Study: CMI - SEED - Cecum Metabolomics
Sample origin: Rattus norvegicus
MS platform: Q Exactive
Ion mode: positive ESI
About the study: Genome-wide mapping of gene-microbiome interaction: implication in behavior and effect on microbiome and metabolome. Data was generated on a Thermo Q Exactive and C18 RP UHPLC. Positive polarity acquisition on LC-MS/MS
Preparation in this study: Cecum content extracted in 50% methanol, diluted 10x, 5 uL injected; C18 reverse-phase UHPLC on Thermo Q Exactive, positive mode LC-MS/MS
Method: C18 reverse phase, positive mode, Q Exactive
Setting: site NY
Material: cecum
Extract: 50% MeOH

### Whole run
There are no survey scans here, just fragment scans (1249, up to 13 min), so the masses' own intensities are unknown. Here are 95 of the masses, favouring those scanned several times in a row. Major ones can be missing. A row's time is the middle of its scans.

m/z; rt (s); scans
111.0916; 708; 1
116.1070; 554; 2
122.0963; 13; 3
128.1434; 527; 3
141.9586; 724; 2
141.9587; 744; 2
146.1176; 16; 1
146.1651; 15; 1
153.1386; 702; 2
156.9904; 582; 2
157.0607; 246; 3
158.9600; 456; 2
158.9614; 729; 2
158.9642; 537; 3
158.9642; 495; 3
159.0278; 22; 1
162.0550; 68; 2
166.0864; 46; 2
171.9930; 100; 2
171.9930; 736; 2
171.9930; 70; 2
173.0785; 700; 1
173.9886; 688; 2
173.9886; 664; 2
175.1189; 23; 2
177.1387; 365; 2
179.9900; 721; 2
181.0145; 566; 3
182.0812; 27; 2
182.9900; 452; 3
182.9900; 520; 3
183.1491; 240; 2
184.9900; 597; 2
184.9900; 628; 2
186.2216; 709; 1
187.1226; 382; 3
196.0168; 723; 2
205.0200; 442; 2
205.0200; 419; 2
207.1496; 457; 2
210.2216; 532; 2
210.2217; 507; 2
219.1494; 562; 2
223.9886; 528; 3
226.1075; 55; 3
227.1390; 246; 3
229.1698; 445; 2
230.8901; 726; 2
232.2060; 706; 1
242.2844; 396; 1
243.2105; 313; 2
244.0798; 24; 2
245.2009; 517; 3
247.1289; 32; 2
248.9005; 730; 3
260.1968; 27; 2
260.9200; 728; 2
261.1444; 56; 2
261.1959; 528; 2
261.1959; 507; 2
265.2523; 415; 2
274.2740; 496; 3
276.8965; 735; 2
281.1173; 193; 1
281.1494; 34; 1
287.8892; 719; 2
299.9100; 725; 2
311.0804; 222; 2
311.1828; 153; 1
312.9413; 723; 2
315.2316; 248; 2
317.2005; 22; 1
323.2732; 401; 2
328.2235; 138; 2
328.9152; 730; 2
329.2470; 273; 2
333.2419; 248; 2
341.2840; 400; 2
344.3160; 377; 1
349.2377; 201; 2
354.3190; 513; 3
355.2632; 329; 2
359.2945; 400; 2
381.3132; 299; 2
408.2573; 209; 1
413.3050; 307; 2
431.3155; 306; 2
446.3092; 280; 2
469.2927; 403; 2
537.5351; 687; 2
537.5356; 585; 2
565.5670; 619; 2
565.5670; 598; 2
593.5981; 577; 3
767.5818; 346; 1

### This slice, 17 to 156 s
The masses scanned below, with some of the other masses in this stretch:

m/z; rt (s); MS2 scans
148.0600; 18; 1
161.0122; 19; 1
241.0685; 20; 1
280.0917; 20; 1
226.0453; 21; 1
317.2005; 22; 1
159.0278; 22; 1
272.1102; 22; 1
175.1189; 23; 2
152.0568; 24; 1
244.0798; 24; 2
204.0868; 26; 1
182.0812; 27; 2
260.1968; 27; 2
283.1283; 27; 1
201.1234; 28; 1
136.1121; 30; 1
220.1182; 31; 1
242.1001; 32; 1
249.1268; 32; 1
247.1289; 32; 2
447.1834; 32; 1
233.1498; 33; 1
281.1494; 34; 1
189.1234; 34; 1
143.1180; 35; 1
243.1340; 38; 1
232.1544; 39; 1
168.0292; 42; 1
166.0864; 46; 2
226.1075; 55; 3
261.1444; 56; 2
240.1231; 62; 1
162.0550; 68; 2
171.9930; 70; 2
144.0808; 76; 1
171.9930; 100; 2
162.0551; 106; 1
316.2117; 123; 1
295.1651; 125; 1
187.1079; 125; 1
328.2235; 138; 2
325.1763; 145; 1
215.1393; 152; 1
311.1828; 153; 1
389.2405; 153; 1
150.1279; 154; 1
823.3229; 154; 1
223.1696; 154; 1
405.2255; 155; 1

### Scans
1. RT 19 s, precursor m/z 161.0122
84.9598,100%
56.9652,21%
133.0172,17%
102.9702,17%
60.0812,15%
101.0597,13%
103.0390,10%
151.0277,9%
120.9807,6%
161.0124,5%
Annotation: Likely calcium adduct ion: CaC4H9O4+. Confidence 0.59.

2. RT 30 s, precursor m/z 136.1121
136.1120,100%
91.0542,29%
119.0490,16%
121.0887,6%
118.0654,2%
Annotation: Ion formula C9H14N+; adduct and structure open. Confidence 1.00.
Fragment ions: 136.1120: precursor; 121.0887: C8H11N+•; 91.0542: C7H7+

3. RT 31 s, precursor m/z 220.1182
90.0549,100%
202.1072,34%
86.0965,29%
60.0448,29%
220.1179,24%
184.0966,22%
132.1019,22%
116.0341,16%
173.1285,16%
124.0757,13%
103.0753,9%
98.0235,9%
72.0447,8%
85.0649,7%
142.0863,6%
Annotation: C9H17NO5, [M+H]+: pantothenic acid or an isomer (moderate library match). N(CCC(=O)O)C(=O)C(O)C(C)(C)CO. Compound class: Organic oxygen compounds / Organooxygen compounds.
Fragment ions: 220.1179: precursor; 202.1072: C9H16NO4+; 184.0966: C9H14NO3+; 142.0863: C7H12NO2+; 124.0757: C7H10NO+; 116.0341: C4H6NO3+; 103.0753: C5H11O2+; 98.0235: C4H4NO2+; 90.0549: C3H8NO2+; 86.0965: C5H12N+; 85.0649: C5H9O+; 72.0447: C3H6NO+

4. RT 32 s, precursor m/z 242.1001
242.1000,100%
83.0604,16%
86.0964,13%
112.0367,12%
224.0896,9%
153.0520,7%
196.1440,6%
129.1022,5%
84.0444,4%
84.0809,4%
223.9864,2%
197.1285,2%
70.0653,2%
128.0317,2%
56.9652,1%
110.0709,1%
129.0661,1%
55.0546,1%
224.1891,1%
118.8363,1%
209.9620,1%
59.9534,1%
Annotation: Comes out with scan 3, and the two masses fit one molecule, C9H17NO5, as [M+H]+ there and [M+Na]+ here. Likely pantothenic acid, CC(C)(CO)C(O)C(=O)NCCC(=O)O (C9H17NO5, [M+Na]+). Confidence 0.86. Likely class: Organooxygen compounds.
Fragment ions: 242.1000: precursor; 224.0896: C9H15NNaO4+; 153.0520: C6H10NaO3+; 128.0317: C3H7NNaO3+; 112.0367: C3H7NNaO2+; 86.0964: C5H12N+; 84.0809: C5H10N+; 84.0444: C4H6NO+; 70.0653: C4H8N+; 55.0546: C4H7+
Candidates for C9H17NO5 [M+Na]+, with the chance of each: pantothenic acid, CC(C)(CO)C(O)C(=O)NCCC(=O)O: 0.86; something else: 0.14

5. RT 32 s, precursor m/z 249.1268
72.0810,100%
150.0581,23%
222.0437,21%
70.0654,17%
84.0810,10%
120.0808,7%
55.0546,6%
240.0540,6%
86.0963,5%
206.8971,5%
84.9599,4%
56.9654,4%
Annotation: [M+H]+ of C10H20N2O3S; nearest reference CSCCC(NC(=O)C(N)C(C)C)C(=O)O, or a close isomer.
Fragment ions: 150.0581: C5H12NO2S+; 86.0963: C5H12N+; 84.0810: C5H10N+; 72.0810: C4H10N+; 70.0654: C4H8N+; 55.0546: C4H7+

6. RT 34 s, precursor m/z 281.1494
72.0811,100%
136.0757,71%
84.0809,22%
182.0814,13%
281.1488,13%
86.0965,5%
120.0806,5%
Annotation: [M+H]+ of C14H20N2O4. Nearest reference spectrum Val-Tyr, CC(C)C(N)C(=O)NC(Cc1ccc(O)cc1)C(=O)O; the fit is partial, so an isomer is as likely. (Carboxylic acids and derivatives).
Fragment ions: 281.1488: precursor; 182.0814: C9H12NO3+; 136.0757: C8H10NO+; 72.0811: C4H10N+

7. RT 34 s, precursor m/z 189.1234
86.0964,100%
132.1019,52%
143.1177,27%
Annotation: Ion C8H17N2O3+, likely [M+H]+ of C8H16N2O3; structure open. Confidence 0.98.
Fragment ions: 143.1177: C7H15N2O+; 132.1019: C6H14NO2+; 86.0964: C5H12N+
Candidates for C8H16N2O3 [M+H]+, with the chance of each: Gly-Ile, CCC(C)C(NC(=O)CN)C(=O)O: 0.16; Gly-Leu, CC(C)CC(NC(=O)CN)C(=O)O: 0.12; something else: 0.72

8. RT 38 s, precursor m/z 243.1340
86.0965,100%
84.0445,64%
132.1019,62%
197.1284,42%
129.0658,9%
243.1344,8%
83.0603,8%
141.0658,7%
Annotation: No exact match. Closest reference: Pyroglutamylvaline, CC(C)C(NC(=O)C1CCC(=O)N1)C(=O)O ([M+H]+ 229.1183), shifted by +14.0157 (+CH2). Ion C11H19N2O4+, neutral C11H18N2O4. Suggests one more CH2 (methylated form or homolog). The formula is firmer than the structure.
Fragment ions: 243.1344: precursor; 197.1284: C10H17N2O2+; 132.1019: C6H14NO2+; 129.0658: C5H9N2O2+; 86.0965: C5H12N+; 84.0445: C4H6NO+

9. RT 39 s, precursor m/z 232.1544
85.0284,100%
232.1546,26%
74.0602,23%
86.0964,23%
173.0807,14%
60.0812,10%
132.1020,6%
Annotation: [M+H]+ of CAR 4:0, C11H21NO4 (rule-based lipid annotation).
Fragment ions: 232.1546: precursor; 173.0807: C8H13O4+; 132.1020: C6H14NO2+; 86.0964: C5H12N+; 85.0284: C4H5O2+; 74.0602: C3H8NO+; 60.0812: C3H10N+

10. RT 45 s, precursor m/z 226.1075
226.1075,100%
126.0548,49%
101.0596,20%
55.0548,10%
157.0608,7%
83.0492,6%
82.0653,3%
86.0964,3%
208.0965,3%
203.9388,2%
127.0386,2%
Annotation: Tentative composition C11H16NO4+. Confidence 0.63.
Fragment ions: 226.1075: precursor; 208.0965: C11H14NO3+; 127.0386: C6H7O3+; 126.0548: C6H8NO2+; 101.0596: C5H9O2+; 86.0964: C5H12N+; 83.0492: C5H7O+; 82.0653: C5H8N+; 55.0548: C4H7+
Candidates for C11H15NO4 [M+H]+, with the chance of each: 5-(3-hydroxy-2-methyl-4-oxo-1-pyridinyl)pentanoic acid, Cc1c(O)c(=O)ccn1CCCCC(=O)O: 0.35; something else: 0.65

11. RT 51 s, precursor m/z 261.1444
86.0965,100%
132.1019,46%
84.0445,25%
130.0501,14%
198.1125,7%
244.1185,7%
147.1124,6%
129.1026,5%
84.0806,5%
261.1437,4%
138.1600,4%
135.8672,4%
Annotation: Neutral formula C11H20N2O5 ([M+H]+); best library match gamma-Glutamylleucine, SMILES C(N)(CCC(=O)NC(CC(C)C)C(=O)O)C(=O)O. Regioisomers cannot be ruled out by MS2. Class: Organic acids and derivatives / Carboxylic acids and derivatives.
Fragment ions: 261.1437: precursor; 244.1185: C11H18NO5+; 198.1125: C10H16NO3+; 132.1019: C6H14NO2+; 130.0501: C5H8NO3+; 86.0965: C5H12N+; 84.0445: C4H6NO+

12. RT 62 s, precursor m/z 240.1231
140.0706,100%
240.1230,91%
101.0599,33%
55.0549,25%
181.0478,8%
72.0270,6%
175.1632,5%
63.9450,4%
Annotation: Ion formula C12H18NO4+; adduct and structure open. Confidence 0.99.
Fragment ions: 240.1230: precursor; 140.0706: C7H10NO2+; 101.0599: C5H9O2+; 55.0549: C4H7+
Candidates for C12H17NO4 [M+H]+, with the chance of each: CCc1c(O)c(=O)ccn1CCCCC(=O)O (in silico): 0.17; something else: 0.83

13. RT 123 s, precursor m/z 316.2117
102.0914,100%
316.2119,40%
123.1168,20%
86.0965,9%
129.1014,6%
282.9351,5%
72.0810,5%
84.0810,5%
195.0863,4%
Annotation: Ion C16H30NO5+, likely [M+H]+ of C16H29NO5; structure open. Confidence 0.95. Likely class: Fatty Acyls.
Fragment ions: 316.2119: precursor; 123.1168: C9H15+; 102.0914: C5H12NO+; 86.0965: C5H12N+; 84.0810: C5H10N+; 72.0810: C4H10N+
Candidates for C16H29NO5 [M+H]+, with the chance of each: COC(=O)CCC(=O)OCCN1C(C)(C)CC(O)CC1(C)C: 0.10; CC1(C)CC(OC(=O)CCCC(=O)O)CC(C)(C)N1CCO (in silico): 0.04; COC(=O)CCC(=O)OC1CC(C)(C)N(CCO)C(C)(C)C1 (in silico): 0.04; something else: 0.82

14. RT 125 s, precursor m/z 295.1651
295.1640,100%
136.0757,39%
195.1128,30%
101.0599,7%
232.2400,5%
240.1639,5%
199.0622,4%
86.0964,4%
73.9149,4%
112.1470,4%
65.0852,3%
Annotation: Ion formula C15H23N2O4+; adduct and structure open. Confidence 0.99.
Fragment ions: 295.1640: precursor; 199.0622: C12H9NO2+•; 195.1128: C10H15N2O2+; 136.0757: C8H10NO+; 101.0599: C5H9O2+; 86.0964: C5H12N+

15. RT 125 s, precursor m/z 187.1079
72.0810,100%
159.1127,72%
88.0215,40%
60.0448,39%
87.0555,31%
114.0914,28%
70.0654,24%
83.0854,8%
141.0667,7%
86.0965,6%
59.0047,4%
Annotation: Ion formula C8H15N2O3+; adduct and structure open. Confidence 0.99. Likely class: Carboxylic acids and derivatives.
Fragment ions: 159.1127: C7H15N2O2+; 141.0667: C6H9N2O2+; 114.0914: C6H12NO+; 87.0555: C3H7N2O+; 86.0965: C5H12N+; 83.0854: C6H11+; 72.0810: C4H10N+; 70.0654: C4H8N+; 60.0448: C2H6NO+
Candidates for C8H14N2O3 [M+H]+, with the chance of each: 3-(hydroxymethyl)-6-propan-2-ylpiperazine-2,5-dione, CC(C)C1NC(=O)C(CO)NC1=O: 0.38; something else: 0.62

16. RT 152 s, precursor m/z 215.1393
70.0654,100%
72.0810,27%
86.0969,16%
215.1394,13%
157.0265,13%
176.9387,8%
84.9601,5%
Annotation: Ion C10H19N2O3+, likely [M+H]+ of C10H18N2O3; structure open. Confidence 0.97. Likely class: Carboxylic acids and derivatives.
Fragment ions: 215.1394: precursor; 86.0969: C5H12N+; 72.0810: C4H10N+; 70.0654: C4H8N+
Candidates for C10H18N2O3 [M+H]+, with the chance of each: H-Pro-Val-OH, CC(C)C(NC(=O)C1CCCN1)C(=O)O: 0.31; something else: 0.69

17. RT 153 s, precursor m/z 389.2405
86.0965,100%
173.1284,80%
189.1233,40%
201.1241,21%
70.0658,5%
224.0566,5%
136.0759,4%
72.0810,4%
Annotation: Ion C17H33N4O6+, likely [M+H]+ of C17H32N4O6; structure open. Confidence 0.98. Likely class: Polypeptides.
Fragment ions: 201.1241: C9H17N2O3+; 189.1233: C8H17N2O3+; 173.1284: C8H17N2O2+; 136.0759: C8H10NO+; 86.0965: C5H12N+; 72.0810: C4H10N+; 70.0658: C4H8N+
Candidates for C17H32N4O6 [M+H]+, with the chance of each: CC(C)CC(NC(=O)C(N)CO)C(=O)NC(CC(C)C)C(=O)NCC(=O)O (in silico): 0.12; CCC(C)C(NC(=O)C(N)CO)C(=O)NC(CC(C)C)C(=O)NCC(=O)O (in silico): 0.03; something else: 0.85

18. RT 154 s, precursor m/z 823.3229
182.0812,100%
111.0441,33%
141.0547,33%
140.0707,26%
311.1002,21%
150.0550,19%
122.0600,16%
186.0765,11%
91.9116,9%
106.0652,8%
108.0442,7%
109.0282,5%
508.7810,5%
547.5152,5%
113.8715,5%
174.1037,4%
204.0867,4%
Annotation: Low-mass fragments fit 141.0547 C7H9O3+, 140.0707 C7H10NO2+, 122.0600 C7H8NO+, 111.0441 C6H7O2+, 109.0282 C6H5O2+, 108.0442 C6H6NO+, 106.0652 C7H8N+.

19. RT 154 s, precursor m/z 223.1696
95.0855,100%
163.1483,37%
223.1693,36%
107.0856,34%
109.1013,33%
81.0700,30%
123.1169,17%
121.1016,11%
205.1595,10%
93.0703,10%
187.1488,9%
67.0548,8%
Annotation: Ion formula C14H23O2+; adduct and structure open. Confidence 1.00.
Fragment ions: 223.1693: precursor; 205.1595: C14H21O+; 187.1488: C14H19+; 163.1483: C12H19+; 123.1169: C9H15+; 121.1016: C9H13+; 109.1013: C8H13+; 107.0856: C8H11+; 95.0855: C7H11+; 93.0703: C7H9+; 81.0700: C6H9+; 67.0548: C5H7+

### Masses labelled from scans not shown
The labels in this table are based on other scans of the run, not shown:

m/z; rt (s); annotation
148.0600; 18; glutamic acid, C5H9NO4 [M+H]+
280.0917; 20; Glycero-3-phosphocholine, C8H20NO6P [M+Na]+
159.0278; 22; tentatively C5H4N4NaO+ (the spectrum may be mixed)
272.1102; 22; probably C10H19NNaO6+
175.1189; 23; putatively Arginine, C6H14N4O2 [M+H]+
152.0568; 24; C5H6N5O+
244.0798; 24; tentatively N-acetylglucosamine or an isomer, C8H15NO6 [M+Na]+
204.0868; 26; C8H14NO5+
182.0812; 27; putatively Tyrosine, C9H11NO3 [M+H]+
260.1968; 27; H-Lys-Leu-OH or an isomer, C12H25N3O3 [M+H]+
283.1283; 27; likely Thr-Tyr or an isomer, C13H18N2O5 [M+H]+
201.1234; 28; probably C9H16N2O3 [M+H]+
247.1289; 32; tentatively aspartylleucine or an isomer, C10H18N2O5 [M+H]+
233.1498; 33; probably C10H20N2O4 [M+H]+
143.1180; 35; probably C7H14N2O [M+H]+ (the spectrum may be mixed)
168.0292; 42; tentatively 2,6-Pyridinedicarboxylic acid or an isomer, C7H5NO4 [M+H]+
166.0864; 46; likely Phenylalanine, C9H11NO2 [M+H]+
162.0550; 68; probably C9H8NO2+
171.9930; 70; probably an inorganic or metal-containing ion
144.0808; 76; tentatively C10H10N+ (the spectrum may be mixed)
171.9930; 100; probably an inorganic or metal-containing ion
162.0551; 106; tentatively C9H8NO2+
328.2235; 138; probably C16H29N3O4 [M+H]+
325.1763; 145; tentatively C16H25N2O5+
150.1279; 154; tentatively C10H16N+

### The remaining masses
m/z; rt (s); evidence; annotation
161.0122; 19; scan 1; probably a calcium adduct ion
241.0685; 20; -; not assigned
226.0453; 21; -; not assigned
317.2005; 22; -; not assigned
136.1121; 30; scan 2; C9H14N+
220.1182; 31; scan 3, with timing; probably [M+H]+ of the molecule that gives 242.1001 (likely pantothenic acid)
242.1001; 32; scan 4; likely pantothenic acid, C9H17NO5 [M+Na]+
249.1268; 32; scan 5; tentatively CSCCC(NC(=O)C(N)C(C)C)C(=O)O or an isomer, C10H20N2O3S [M+H]+
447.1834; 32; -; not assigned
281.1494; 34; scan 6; tentatively Val-Tyr or an isomer, C14H20N2O4 [M+H]+
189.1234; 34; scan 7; probably C8H16N2O3 [M+H]+
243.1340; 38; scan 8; probably C11H18N2O4 [M+H]+
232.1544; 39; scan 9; CAR 4:0, C11H21NO4 [M+H]+
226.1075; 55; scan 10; tentatively C11H16NO4+
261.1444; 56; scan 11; putatively gamma-Glutamylleucine or an isomer, C11H20N2O5 [M+H]+
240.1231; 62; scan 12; C12H18NO4+
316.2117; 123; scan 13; probably C16H29NO5 [M+H]+
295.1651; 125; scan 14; C15H23N2O4+
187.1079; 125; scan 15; C8H15N2O3+
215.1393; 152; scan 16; probably C10H18N2O3 [M+H]+
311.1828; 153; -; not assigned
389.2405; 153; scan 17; probably C17H32N4O6 [M+H]+
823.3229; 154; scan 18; not assigned
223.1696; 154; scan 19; C14H23O2+
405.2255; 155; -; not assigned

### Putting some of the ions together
- At 32 s, 2 masses probably come from one molecule, likely pantothenic acid (C9H17NO5): 242.1001 [M+Na]+ and 220.1182 [M+H]+.